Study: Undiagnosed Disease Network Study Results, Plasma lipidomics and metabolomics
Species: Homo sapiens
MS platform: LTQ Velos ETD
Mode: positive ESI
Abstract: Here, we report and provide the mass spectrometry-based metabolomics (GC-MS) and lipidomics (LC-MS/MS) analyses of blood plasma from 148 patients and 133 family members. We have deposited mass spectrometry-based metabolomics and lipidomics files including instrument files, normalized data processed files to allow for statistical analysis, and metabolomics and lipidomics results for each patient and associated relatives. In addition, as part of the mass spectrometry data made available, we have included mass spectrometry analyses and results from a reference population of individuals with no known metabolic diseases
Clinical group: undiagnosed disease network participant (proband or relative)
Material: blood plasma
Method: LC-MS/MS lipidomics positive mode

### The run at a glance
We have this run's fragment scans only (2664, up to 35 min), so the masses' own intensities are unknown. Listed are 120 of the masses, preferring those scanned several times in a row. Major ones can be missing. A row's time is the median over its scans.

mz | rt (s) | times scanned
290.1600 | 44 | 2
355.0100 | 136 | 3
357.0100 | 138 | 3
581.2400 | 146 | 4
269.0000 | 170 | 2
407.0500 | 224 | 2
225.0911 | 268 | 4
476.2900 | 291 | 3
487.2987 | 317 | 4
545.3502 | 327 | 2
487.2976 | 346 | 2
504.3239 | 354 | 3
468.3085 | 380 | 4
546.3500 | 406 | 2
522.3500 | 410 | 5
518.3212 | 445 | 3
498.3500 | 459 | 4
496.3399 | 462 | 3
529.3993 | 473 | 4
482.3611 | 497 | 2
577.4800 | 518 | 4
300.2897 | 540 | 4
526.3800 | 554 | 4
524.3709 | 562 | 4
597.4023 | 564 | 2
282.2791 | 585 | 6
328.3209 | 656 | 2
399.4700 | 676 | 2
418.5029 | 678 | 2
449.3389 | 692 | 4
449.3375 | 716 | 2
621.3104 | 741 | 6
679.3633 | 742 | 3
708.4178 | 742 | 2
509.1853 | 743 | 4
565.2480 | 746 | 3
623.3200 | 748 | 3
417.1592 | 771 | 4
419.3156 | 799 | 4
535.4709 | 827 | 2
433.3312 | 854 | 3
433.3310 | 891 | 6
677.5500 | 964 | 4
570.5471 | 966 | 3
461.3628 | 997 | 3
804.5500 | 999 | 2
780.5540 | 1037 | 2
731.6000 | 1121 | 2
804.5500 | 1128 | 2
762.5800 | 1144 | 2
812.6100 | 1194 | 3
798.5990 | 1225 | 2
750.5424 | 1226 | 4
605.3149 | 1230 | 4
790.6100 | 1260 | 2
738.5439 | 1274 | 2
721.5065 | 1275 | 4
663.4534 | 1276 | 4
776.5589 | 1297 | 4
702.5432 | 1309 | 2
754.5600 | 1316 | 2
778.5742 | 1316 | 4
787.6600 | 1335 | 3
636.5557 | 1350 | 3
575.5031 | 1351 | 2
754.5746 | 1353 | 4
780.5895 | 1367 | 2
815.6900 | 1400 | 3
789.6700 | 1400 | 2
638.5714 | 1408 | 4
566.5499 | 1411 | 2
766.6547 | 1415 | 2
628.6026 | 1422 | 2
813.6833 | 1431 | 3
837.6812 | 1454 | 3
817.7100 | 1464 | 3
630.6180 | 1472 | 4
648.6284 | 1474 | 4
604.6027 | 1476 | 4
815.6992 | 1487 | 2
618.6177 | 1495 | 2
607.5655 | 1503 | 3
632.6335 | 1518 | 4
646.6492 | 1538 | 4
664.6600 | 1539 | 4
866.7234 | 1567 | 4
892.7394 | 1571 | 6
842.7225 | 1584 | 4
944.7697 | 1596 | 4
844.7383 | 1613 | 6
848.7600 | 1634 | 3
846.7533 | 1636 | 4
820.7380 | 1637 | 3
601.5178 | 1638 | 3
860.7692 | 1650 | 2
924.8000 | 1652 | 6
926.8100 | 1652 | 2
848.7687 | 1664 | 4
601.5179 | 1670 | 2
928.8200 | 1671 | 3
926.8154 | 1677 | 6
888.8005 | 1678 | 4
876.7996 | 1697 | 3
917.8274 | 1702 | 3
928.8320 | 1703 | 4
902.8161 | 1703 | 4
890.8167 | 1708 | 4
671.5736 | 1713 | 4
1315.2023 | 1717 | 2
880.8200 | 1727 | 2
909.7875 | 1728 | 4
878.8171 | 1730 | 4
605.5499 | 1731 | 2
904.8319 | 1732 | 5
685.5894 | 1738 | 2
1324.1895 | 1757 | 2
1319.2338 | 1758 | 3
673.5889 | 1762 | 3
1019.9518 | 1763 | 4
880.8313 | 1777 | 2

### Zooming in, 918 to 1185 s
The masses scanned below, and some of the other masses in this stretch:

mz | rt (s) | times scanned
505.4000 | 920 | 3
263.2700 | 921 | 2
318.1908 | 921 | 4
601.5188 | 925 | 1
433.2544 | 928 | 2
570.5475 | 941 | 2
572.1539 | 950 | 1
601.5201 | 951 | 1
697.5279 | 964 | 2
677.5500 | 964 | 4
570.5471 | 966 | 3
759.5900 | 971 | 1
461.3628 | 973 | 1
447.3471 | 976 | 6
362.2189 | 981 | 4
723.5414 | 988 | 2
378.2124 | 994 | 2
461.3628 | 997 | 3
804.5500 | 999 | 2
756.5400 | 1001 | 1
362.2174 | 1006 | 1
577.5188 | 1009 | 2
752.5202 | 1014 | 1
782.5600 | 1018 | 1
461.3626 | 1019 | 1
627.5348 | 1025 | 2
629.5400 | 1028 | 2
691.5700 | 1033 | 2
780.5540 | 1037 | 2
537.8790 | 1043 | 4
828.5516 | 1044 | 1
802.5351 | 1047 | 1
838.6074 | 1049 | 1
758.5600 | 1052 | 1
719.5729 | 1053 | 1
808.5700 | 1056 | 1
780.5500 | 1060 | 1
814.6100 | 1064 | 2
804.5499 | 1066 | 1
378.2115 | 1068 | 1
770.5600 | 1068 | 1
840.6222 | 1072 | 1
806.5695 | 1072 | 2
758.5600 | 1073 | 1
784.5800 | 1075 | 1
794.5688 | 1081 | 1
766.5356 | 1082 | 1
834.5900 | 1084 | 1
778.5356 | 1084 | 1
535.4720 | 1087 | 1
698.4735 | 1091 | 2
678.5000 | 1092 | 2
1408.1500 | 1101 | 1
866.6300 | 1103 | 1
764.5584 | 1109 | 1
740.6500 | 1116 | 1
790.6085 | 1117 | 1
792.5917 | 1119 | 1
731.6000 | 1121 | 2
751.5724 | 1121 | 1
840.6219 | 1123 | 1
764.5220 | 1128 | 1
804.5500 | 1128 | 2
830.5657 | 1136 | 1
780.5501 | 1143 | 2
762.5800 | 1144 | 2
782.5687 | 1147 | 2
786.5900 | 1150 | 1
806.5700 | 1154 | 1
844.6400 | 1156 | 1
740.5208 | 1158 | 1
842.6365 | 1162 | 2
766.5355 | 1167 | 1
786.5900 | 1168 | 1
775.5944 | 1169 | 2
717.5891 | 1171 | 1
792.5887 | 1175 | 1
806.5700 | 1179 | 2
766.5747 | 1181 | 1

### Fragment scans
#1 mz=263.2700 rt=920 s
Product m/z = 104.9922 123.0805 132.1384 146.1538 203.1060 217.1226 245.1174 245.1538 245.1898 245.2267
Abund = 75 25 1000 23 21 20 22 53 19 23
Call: Best ion formula, uncertain: C14H35N2O2+.
Assigned peaks: 132.1384: C7H18NO+

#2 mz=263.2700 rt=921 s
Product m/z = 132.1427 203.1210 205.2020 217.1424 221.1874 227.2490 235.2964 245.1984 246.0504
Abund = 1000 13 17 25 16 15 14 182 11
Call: Best ion formula, uncertain: C14H35N2O2+. This scan alone may not settle the call. Some main peaks are unassigned, so the spectrum may be mixed.

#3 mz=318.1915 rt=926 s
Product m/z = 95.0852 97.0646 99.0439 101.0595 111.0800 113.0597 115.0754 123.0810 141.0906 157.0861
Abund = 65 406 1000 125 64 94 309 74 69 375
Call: C15H28NO6+; most likely C15H24O6 as [M+NH4]+. No structure assigned.
Assigned peaks: 95.0852: C7H11+; 97.0646: C6H9O+; 99.0439: C5H7O2+; 101.0595: C5H9O2+; 111.0800: C7H11O+; 113.0597: C6H9O2+; 115.0754: C6H11O2+; 123.0810: C8H11O+; 141.0906: C8H13O2+; 157.0861: C8H13O3+
Possible structures for C15H24O6 [M+NH4]+ (probability): 11% CC=COC1C(C2COC(C)(C)O2)OC2OC(C)(C)OC21; 89% not listed

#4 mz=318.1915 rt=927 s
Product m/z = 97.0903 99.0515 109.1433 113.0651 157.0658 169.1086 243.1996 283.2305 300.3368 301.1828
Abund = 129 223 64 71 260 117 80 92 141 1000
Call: Ion formula C15H28NO6+; adduct and structure open. This scan alone may not settle the call. Some main peaks are unassigned, so the spectrum may be mixed.

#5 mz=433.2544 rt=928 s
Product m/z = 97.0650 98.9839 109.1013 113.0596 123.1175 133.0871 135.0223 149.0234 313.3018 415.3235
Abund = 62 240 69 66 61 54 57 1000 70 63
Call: Low-mass fragments fit 123.1175 C9H15+, 113.0596 C6H9O2+, 109.1013 C8H13+, 97.0650 C6H9O+. No formula scored well. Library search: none.

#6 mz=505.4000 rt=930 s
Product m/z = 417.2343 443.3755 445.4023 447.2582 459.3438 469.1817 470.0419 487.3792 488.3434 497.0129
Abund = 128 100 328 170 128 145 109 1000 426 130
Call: Best ion formula, uncertain: C30H53N2O4+. This scan alone may not settle the call.

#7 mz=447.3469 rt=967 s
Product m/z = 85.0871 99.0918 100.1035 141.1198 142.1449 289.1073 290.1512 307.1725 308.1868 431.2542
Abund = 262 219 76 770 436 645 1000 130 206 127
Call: Best ion formula, uncertain: C28H47O4+. This scan alone may not settle the call. Some main peaks are unassigned, so the spectrum may be mixed.

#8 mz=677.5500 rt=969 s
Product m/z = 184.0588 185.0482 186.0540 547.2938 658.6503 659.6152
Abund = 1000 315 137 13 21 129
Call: Best ion formula, uncertain: C37H76N2O6P+. The selected precursor is its M+2 isotope peak.

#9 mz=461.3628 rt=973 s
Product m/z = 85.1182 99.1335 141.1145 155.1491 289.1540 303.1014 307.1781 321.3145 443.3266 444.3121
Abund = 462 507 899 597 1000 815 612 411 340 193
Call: Best ion formula, uncertain: C29H49O4+. This scan alone may not settle the call. Some main peaks are unassigned, so the spectrum may be mixed.

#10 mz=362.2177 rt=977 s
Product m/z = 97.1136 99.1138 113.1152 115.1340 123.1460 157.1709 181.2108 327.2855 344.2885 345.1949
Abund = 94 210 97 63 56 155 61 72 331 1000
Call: Best ion formula, uncertain: C17H32NO7+. This scan alone may not settle the call.

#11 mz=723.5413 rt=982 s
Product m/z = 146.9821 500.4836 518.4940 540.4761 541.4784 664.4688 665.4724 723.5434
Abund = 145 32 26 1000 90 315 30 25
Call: Tentatively the lipid SM 34:2;O2 (C39H77N2O6P, [M+Na]+).
Assigned peaks: 146.9821: C2H5NaO4P+; 664.4688: C36H68NNaO6P+ (C3H9N lost); 723.5434: C39H77N2NaO6P+ precursor

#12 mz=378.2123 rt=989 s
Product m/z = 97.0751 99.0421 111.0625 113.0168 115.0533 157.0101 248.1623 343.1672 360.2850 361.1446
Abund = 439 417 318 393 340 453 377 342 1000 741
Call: No formula scored well. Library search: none.

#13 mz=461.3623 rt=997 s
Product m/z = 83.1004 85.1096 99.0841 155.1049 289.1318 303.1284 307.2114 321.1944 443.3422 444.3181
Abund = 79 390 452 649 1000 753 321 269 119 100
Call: Best ion formula, uncertain: C29H49O4+. This scan alone may not settle the call. Some main peaks are unassigned, so the spectrum may be mixed.

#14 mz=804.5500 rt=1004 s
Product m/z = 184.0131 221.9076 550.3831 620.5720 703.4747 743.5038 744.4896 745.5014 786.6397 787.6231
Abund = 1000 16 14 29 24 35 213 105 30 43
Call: C46H79NO8P+; most likely C46H78NO8P as [M+H]+. No structure assigned. Likely class: Glycerophospholipids. This scan alone may not settle the call.
Assigned peaks: 745.5014: C43H72NO7P+•

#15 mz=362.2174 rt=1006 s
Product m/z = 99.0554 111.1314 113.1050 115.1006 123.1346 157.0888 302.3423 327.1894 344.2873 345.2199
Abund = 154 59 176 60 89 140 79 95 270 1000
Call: Ion formula C17H32NO7+; adduct and structure open. This scan alone may not settle the call.

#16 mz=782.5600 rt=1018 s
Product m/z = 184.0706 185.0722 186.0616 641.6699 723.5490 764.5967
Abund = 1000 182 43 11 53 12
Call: Best ion formula, uncertain: C44H79NO8P+. The selected precursor is its M+2 isotope peak.

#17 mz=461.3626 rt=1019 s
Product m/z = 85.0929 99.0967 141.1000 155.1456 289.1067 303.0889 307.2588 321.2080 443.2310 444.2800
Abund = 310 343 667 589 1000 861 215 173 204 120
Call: Best ion formula, uncertain: C29H49O4+. This scan alone may not settle the call. Some main peaks are unassigned, so the spectrum may be mixed.

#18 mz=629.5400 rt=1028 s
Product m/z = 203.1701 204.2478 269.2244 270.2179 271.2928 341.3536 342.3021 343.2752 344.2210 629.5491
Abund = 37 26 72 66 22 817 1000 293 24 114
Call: Best ion formula, uncertain: C41H71O4+. The selected precursor is its M+2 isotope peak.

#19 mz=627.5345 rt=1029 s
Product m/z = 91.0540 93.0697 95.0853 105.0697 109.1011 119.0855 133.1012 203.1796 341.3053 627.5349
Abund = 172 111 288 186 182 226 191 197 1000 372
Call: Best ion formula, uncertain: C41H71O4+.
Assigned peaks: 91.0540: C7H7+; 93.0697: C7H9+; 95.0853: C7H11+; 105.0697: C8H9+; 109.1011: C8H13+; 119.0855: C9H11+; 133.1012: C10H13+; 203.1796: C15H23+; 341.3053: C21H41O3+; 627.5349: C41H71O4+ precursor

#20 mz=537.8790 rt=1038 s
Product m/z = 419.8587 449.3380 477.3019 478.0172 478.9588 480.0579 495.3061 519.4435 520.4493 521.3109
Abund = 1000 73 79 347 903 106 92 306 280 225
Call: Likely inorganic or metal-containing ion. This scan alone may not settle the call.

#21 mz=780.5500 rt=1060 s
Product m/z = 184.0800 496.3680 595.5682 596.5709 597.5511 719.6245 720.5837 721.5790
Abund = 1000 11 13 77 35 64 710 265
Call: Best ion formula, uncertain: C44H79NO8P+. This scan alone may not settle the call.

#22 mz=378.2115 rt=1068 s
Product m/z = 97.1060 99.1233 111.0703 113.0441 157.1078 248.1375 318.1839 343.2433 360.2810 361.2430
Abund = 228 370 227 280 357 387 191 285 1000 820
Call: Best ion formula, uncertain: C17H32NO8+. This scan alone may not settle the call.

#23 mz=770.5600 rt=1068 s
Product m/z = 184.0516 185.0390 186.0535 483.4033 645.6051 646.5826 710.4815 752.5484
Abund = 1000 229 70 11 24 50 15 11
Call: Best ion formula, uncertain: C43H79NO8P+. The selected precursor is its M+2 isotope peak.

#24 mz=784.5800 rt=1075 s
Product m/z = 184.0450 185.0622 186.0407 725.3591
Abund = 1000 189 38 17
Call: Best ion formula, uncertain: C44H83NO8P+. This scan alone may not settle the call.

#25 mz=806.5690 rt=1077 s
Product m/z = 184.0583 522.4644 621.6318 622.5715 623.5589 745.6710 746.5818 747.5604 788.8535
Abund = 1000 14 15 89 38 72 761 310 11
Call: Best ion formula, uncertain: C46H81NO8P+.

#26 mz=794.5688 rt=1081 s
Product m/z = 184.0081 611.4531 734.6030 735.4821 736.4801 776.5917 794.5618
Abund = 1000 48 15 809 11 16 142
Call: Best ion formula, uncertain: C45H81NO8P+. This scan alone may not settle the call.

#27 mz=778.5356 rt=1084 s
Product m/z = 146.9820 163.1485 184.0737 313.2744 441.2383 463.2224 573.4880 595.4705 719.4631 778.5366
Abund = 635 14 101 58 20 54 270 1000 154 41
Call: Best ion formula, uncertain: C42H78NNaO8P+.
Assigned peaks: 146.9820: C2H5NaO4P+; 313.2744: C19H37O3+; 463.2224: C23H37NaO6P+; 719.4631: C39H69NaO8P+ (C3H9N lost); 778.5366: C42H78NNaO8P+ precursor

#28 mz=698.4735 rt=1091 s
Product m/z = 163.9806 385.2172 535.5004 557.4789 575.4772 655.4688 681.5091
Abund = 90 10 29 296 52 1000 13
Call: C36H70NNaO8P+; most likely C36H70NO8P as [M+Na]+. No structure assigned. Likely class: Glycerophospholipids. This scan alone may not settle the call.
Assigned peaks: 655.4688: C35H69NaO7P+ (HNCO lost)

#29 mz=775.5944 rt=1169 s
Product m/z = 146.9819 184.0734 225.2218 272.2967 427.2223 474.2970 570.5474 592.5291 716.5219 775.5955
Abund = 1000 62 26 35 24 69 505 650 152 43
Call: Best ion formula, uncertain: C42H84N2O8P+. This scan alone may not settle the call.
Assigned peaks: 184.0734: C5H15NO4P+; 474.2970: C24H45NO6P+; 570.5474: C35H72NO4+; 592.5291: C37H70NO4+; 716.5219: C39H75NO8P+ (C3H9N lost); 775.5955: C42H84N2O8P+ precursor

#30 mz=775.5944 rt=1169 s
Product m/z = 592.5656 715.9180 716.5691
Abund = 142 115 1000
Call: Probably PC 34:2, C42H80NO8P, as [M+NH4]+. This scan alone may not settle the call.
Assigned peaks: 592.5656: C38H74NO3+

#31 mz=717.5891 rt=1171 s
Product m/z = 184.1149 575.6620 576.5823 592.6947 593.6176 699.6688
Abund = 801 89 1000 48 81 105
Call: Probably SM 35:1;O2, C40H81N2O6P, as [M+H]+. This scan alone may not settle the call.

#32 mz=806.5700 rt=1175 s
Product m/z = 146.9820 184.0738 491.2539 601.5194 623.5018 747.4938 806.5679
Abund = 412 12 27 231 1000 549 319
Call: Probably PC 36:3, C44H82NO8P, as [M+Na]+.
Assigned peaks: 146.9820: C2H5NaO4P+; 747.4938: C41H73NaO8P+ (C3H9N lost); 806.5679: C44H82NNaO8P+ precursor

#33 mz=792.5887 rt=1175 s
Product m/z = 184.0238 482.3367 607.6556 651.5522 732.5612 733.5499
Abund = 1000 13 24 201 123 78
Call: Best ion formula, uncertain: C46H83NO7P+. This scan alone may not settle the call.

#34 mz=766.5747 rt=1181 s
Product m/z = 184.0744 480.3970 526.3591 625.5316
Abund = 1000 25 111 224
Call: Best ion formula, uncertain: C44H81NO7P+. This scan alone may not settle the call.

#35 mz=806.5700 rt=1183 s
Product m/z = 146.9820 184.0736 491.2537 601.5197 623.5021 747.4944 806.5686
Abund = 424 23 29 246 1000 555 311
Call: Probably PC 36:3, C44H82NO8P, as [M+Na]+.
Assigned peaks: 146.9820: C2H5NaO4P+; 601.5197: C39H69O4+; 747.4944: C41H73NaO8P+ (C3H9N lost); 806.5686: C44H82NNaO8P+ precursor

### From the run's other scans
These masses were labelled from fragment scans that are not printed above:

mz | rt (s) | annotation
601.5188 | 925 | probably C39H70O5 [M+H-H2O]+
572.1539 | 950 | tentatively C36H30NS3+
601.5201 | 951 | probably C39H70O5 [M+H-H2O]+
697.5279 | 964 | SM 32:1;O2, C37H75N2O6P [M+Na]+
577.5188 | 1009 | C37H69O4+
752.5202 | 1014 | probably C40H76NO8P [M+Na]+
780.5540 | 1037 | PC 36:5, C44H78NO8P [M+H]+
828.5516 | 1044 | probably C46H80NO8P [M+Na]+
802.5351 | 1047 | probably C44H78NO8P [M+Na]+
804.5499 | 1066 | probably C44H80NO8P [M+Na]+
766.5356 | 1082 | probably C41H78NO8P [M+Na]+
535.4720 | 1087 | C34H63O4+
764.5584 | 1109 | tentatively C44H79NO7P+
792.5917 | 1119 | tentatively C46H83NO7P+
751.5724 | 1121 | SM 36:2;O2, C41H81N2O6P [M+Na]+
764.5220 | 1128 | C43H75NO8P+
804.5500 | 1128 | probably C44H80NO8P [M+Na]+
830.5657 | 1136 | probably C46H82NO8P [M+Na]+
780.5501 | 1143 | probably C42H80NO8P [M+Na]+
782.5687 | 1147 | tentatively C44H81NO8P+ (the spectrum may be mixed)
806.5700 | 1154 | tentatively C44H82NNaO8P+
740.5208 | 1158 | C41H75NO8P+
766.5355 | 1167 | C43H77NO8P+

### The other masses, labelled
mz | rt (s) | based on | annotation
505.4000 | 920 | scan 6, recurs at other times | tentatively C30H53N2O4+ (perhaps background, or a peak's tail)
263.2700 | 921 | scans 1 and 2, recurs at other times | tentatively C14H35N2O2+ (perhaps background, or a peak's tail)
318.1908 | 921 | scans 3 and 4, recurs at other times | probably C15H24O6 [M+NH4]+ (perhaps background, or a peak's tail)
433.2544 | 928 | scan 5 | no label
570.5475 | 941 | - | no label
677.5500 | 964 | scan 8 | perhaps an isotope peak of C37H76N2O6P+
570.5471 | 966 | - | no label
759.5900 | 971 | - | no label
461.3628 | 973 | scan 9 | tentatively C29H49O4+ (the spectrum may be mixed)
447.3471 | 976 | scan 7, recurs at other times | tentatively C28H47O4+ (the spectrum may be mixed) (perhaps background, or a peak's tail)
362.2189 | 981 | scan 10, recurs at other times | tentatively C17H32NO7+ (perhaps background, or a peak's tail)
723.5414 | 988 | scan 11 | tentatively SM 34:2;O2, C39H77N2O6P [M+Na]+
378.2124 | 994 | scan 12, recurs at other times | no label (perhaps background, or a peak's tail)
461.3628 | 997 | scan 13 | tentatively C29H49O4+ (the spectrum may be mixed)
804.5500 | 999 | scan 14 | probably C46H78NO8P [M+H]+
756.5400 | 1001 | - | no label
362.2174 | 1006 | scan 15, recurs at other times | probably C17H32NO7+ (perhaps background, or a peak's tail)
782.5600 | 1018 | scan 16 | perhaps an isotope peak of C44H79NO8P+
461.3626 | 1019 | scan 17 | tentatively C29H49O4+ (the spectrum may be mixed)
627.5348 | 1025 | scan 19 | tentatively C41H71O4+
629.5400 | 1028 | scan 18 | perhaps an isotope peak of C41H71O4+
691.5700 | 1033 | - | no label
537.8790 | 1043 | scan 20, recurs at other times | probably an inorganic or metal-containing ion (perhaps background, or a peak's tail)
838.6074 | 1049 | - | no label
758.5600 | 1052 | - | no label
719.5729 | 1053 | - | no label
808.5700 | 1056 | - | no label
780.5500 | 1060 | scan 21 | tentatively C44H79NO8P+
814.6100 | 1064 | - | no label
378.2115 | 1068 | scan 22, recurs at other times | tentatively C17H32NO8+ (perhaps background, or a peak's tail)
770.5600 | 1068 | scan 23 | perhaps an isotope peak of C43H79NO8P+
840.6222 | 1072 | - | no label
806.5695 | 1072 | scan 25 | tentatively C46H81NO8P+
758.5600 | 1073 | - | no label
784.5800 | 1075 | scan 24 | tentatively C44H83NO8P+
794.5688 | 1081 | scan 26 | tentatively C45H81NO8P+
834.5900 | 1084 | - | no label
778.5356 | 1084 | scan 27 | tentatively C42H78NNaO8P+
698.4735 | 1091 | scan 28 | probably C36H70NO8P [M+Na]+
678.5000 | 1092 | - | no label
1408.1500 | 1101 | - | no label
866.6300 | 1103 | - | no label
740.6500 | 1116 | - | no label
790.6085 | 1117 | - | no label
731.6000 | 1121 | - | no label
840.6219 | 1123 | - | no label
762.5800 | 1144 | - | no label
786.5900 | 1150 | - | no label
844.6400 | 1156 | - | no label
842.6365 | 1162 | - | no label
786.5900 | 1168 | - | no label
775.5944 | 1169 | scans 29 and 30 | likely PC 34:2, C42H80NO8P [M+NH4]+
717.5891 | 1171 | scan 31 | likely SM 35:1;O2, C40H81N2O6P [M+H]+
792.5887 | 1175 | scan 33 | tentatively C46H83NO7P+
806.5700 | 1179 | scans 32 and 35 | likely PC 36:3, C44H82NO8P [M+Na]+
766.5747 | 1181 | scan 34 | tentatively C44H81NO7P+